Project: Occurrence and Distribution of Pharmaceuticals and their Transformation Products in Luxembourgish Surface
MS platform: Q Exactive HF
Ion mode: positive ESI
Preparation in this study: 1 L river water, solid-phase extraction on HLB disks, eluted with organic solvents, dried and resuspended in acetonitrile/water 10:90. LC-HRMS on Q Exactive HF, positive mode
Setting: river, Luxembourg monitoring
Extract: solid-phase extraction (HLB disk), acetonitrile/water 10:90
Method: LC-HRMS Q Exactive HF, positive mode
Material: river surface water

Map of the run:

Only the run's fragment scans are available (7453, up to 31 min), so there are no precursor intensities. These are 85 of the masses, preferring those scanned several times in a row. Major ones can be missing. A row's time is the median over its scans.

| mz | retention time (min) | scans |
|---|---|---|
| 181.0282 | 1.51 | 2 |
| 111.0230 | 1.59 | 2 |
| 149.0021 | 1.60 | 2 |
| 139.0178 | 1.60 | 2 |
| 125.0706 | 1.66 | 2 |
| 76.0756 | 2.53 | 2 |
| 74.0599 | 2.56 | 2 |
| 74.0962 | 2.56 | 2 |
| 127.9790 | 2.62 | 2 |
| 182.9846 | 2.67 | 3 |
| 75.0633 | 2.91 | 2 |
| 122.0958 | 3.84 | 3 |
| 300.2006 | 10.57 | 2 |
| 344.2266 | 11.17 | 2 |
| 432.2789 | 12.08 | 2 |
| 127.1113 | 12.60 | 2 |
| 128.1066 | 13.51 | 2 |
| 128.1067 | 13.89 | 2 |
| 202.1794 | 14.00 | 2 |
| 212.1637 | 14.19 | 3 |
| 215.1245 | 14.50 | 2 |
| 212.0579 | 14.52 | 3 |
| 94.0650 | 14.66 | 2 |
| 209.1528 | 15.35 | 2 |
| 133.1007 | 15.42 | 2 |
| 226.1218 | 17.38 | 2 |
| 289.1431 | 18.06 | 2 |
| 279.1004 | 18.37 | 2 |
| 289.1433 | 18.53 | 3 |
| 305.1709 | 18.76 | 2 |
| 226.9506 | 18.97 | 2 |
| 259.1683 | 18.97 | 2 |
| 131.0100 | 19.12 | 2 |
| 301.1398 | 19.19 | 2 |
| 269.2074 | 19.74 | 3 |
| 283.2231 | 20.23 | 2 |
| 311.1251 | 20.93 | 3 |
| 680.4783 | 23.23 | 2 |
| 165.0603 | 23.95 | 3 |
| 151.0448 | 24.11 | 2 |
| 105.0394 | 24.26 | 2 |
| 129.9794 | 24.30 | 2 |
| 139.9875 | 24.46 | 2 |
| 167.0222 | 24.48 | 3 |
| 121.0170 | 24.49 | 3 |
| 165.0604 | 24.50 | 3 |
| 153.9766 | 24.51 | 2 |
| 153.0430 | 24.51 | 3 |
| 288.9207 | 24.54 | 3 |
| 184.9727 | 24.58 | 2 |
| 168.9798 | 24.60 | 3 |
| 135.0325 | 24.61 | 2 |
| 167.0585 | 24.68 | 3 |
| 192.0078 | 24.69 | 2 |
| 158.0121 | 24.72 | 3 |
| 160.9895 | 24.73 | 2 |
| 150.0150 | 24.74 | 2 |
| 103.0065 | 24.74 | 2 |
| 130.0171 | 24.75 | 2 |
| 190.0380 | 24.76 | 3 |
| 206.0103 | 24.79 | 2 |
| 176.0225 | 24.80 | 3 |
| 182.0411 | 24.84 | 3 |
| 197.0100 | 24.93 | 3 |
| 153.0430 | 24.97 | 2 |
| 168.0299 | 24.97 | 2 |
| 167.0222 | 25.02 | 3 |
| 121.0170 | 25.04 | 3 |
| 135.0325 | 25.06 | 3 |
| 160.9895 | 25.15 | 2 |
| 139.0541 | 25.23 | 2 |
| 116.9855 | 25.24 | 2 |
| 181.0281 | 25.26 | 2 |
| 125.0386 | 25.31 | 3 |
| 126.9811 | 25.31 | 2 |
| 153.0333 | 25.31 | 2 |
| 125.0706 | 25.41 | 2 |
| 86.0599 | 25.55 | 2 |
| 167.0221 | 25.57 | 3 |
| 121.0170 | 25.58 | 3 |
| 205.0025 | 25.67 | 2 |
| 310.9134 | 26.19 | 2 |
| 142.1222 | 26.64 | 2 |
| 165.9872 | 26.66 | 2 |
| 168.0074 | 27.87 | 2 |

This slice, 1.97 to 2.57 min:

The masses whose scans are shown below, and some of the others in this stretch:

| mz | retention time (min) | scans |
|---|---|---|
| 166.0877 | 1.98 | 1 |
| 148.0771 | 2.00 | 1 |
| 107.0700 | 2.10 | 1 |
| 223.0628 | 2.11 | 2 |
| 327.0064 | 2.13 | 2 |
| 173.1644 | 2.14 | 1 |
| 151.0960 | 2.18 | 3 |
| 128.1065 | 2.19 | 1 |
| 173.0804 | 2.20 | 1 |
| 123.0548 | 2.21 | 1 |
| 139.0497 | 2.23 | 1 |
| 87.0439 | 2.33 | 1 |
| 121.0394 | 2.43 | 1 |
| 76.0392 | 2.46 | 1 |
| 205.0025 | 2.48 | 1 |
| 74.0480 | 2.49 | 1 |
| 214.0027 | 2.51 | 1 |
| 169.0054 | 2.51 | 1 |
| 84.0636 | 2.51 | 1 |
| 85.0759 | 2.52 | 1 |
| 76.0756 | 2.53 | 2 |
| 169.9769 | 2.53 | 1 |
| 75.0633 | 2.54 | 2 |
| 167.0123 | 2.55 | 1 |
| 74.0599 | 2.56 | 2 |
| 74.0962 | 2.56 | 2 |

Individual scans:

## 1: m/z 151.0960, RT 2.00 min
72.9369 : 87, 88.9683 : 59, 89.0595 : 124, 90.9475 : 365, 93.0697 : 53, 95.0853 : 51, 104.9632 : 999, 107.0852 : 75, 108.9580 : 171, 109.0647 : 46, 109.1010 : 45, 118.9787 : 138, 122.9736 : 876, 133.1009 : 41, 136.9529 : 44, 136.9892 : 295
Ion C6H15O4+, likely [M+H]+ of C6H14O4; structure open. Much of the strong signal is not assigned to this ion.

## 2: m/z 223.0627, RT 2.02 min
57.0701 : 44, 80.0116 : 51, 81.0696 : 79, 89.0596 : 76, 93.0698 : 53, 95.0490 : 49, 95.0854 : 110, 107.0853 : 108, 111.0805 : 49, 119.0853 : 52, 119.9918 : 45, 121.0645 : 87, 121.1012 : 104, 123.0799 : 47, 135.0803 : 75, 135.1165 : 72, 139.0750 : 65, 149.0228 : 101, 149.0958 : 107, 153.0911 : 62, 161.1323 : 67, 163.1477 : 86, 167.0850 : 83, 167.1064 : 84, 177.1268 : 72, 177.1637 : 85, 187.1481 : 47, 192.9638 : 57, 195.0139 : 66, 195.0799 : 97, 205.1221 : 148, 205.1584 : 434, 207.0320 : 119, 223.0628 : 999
Low-mass fragments fit 135.0803 C9H11O+, 121.0645 C8H9O+, 119.0853 C9H11+, 111.0805 C7H11O+, 107.0853 C8H11+, 95.0854 C7H11+, 95.0490 C6H7O+, 93.0698 C7H9+, 89.0596 C4H9O2+, 81.0696 C6H9+, 57.0701 C4H9+. Often a marker: 89.0596 (polyethylene glycol unit); isomers are possible. No confident formula. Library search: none.

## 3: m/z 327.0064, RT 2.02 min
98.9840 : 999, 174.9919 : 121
Ion formula probably C9H19Cl3O4P+. Confidence 0.88.

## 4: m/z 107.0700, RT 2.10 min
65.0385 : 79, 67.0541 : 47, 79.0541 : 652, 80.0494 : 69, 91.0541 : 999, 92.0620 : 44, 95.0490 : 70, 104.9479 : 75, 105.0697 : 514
Ion formula probably C4H11O3+. The call may need more than this one scan. Much of the strong signal is not assigned to this ion.

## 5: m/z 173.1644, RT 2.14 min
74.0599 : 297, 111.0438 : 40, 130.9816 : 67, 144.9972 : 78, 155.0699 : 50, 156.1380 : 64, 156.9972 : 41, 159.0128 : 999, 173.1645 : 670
Ion formula probably C9H21N2O+. Another ion of the same compound would help confirm this.

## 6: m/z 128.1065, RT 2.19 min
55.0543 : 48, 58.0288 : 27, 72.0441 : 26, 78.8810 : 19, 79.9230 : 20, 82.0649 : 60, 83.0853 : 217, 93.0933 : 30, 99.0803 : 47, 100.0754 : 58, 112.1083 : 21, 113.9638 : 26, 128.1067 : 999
Ion C7H14NO+, likely [M+H]+ of C7H13NO; structure open. Confidence 0.71.
Candidates for C7H13NO [M+H]+, with the chance of each:
N-Cyclohexylformamide, O=CNC1CCCCC1, p=31%
other, p=69%
Fragment ions:
128.1067: C7H14NO+ (precursor)
100.0754: C5H10NO+ (C2H4 lost)
99.0803: C6H11O+ (CH3N lost)
83.0853: C6H11+ (CH3NO lost)
82.0649: C5H8N+ (C2H6O lost)
72.0441: C3H6NO+ (C4H8 lost)
58.0288: C2H4NO+ (C5H10 lost)
55.0543: C4H7+ (C3H7NO lost)

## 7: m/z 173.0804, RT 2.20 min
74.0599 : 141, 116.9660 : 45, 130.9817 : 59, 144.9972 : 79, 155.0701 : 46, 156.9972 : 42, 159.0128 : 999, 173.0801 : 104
Ion formula probably C8H13O4+. The call may need more than this one scan. Much of the strong signal is not assigned to this ion.

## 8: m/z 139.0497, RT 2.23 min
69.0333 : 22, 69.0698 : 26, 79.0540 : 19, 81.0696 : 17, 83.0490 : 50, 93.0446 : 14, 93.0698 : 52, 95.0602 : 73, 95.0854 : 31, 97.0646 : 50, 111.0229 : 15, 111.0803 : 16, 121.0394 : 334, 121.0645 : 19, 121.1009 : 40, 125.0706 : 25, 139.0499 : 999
Tentatively Urocanic acid, O=C(O)C=Cc1cnc[nH]1 (C6H6N2O2, [M+H]+). Confidence 0.63.
Candidates for C6H6N2O2 [M+H]+, with the chance of each:
Urocanic acid, O=C(O)C=Cc1cnc[nH]1, p=63%
other, p=37%
Fragment ions:
139.0499: C6H7N2O2+ (precursor)
121.0394: C6H5N2O+ (H2O lost)
95.0602: C5H7N2+ (CO2 lost)
93.0446: C5H5N2+ (CH2O2 lost)
83.0490: C5H7O+ (CN2O lost)
69.0333: C4H5O+ (C2H2N2O lost)

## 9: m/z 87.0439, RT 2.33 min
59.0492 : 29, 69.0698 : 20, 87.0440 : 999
Ion C4H7O2+, likely [M+H]+ of C4H6O2; structure open. Confidence 0.87.
Candidates for C4H6O2 [M+H]+, with the chance of each:
CC(=O)C(C)=O, p=13%
gamma-Butyrolactone, O=C1CCCO1, p=7%
3,3-dimethyloxiran-2-one, CC1(C)OC1=O, p=6%
Methacrylic acid, C=C(C)C(=O)O, p=5%
Vinyl acetate, C=COC(C)=O, p=5%
other, p=64%
Fragment ions:
87.0440: C4H7O2+ (precursor)
59.0492: C3H7O+ (CO lost)

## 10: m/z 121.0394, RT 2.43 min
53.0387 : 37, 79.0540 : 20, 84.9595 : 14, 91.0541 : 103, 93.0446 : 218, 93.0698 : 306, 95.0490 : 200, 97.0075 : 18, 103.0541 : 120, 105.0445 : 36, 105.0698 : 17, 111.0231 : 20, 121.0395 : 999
Composition C6H5N2O+; not identified further.

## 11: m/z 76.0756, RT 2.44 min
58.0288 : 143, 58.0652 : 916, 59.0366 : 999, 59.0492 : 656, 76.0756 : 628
Ion C3H10NO+, likely [M+H]+ of C3H9NO; structure open. Confidence 1.00.
Candidates for C3H9NO [M+H]+, with the chance of each:
Alaninol, CC(N)CO, p=37%
3-Amino-1-propanol, NCCCO, p=6%
1-Amino-2-propanol, CC(O)CN, p=4%
other, p=53%
Fragment ions:
76.0756: C3H10NO+ (precursor)
59.0492: C3H7O+ (NH3 lost)
58.0652: C3H8N+ (H2O lost)

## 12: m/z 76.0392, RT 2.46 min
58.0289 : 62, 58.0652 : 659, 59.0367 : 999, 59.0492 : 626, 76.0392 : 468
Tentatively Nitroethane, CC[N+](=O)[O-] (C2H5NO2, [M+H]+).

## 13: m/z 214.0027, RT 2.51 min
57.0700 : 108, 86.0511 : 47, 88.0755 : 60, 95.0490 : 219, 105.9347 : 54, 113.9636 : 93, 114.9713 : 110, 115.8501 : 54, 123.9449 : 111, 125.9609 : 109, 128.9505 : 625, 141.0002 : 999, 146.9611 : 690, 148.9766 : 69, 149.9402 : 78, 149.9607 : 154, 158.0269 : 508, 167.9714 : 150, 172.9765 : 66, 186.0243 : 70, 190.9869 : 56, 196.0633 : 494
No confident formula. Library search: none.

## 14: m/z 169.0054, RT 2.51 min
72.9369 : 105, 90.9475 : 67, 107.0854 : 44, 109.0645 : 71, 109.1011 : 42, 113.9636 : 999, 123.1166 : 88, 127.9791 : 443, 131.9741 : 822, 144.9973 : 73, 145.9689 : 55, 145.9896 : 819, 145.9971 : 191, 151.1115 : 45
Probably not a sample metabolite as such: iron adduct ion, FeC5H9N2O+. Confidence 0.96.

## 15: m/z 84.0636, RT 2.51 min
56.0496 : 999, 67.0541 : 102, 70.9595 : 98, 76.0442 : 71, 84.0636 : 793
Ion C4H7N2+, likely [M+H]+ of C4H6N2; structure open. What was isolated is the M+1 isotope of that ion. Confidence 0.90.

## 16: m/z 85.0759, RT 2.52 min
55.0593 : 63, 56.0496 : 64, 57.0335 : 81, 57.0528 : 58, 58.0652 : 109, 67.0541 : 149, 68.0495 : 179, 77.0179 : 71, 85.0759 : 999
Ion C4H9N2+, likely [M+H]+ of C4H8N2; structure open.

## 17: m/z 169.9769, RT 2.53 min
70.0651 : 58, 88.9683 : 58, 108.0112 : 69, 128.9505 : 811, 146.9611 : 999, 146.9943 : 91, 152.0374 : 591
Probably not a sample metabolite as such: iron adduct ion, FeC4H6N2O2+. Confidence 0.96.

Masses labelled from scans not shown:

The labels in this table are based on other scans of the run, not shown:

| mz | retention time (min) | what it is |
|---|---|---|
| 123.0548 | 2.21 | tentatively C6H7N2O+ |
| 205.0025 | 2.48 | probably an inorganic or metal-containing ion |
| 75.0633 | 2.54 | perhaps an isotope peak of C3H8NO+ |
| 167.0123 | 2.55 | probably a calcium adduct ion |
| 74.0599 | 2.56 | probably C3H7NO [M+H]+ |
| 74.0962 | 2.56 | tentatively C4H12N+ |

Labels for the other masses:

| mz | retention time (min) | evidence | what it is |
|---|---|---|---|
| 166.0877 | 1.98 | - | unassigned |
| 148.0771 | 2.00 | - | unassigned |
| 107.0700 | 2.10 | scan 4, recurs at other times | tentatively C4H11O3+ (the spectrum may be mixed) (perhaps background, or a peak's tail) |
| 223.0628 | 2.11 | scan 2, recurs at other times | unassigned (perhaps background, or a peak's tail) |
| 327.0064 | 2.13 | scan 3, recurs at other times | tentatively C9H19Cl3O4P+ (perhaps background, or a peak's tail) |
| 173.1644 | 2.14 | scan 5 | tentatively C9H21N2O+ |
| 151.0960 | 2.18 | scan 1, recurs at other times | probably C6H14O4 [M+H]+ (the spectrum may be mixed) (perhaps background, or a peak's tail) |
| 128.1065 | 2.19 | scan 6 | probably C7H13NO [M+H]+ |
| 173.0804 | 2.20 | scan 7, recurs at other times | tentatively C8H13O4+ (the spectrum may be mixed) (perhaps background, or a peak's tail) |
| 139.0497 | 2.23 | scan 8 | tentatively Urocanic acid, C6H6N2O2 [M+H]+ |
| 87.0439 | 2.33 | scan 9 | probably C4H6O2 [M+H]+ |
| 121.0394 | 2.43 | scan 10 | probably C6H5N2O+ |
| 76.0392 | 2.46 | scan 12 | tentatively Nitroethane, C2H5NO2 [M+H]+ |
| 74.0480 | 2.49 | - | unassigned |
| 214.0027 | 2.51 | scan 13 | unassigned |
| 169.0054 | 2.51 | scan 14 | probably an iron adduct ion |
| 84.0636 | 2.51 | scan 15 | perhaps an isotope peak of C4H7N2+ |
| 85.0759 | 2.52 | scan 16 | probably C4H8N2 [M+H]+ |
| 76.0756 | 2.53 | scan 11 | probably C3H9NO [M+H]+ |
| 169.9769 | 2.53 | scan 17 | probably an iron adduct ion |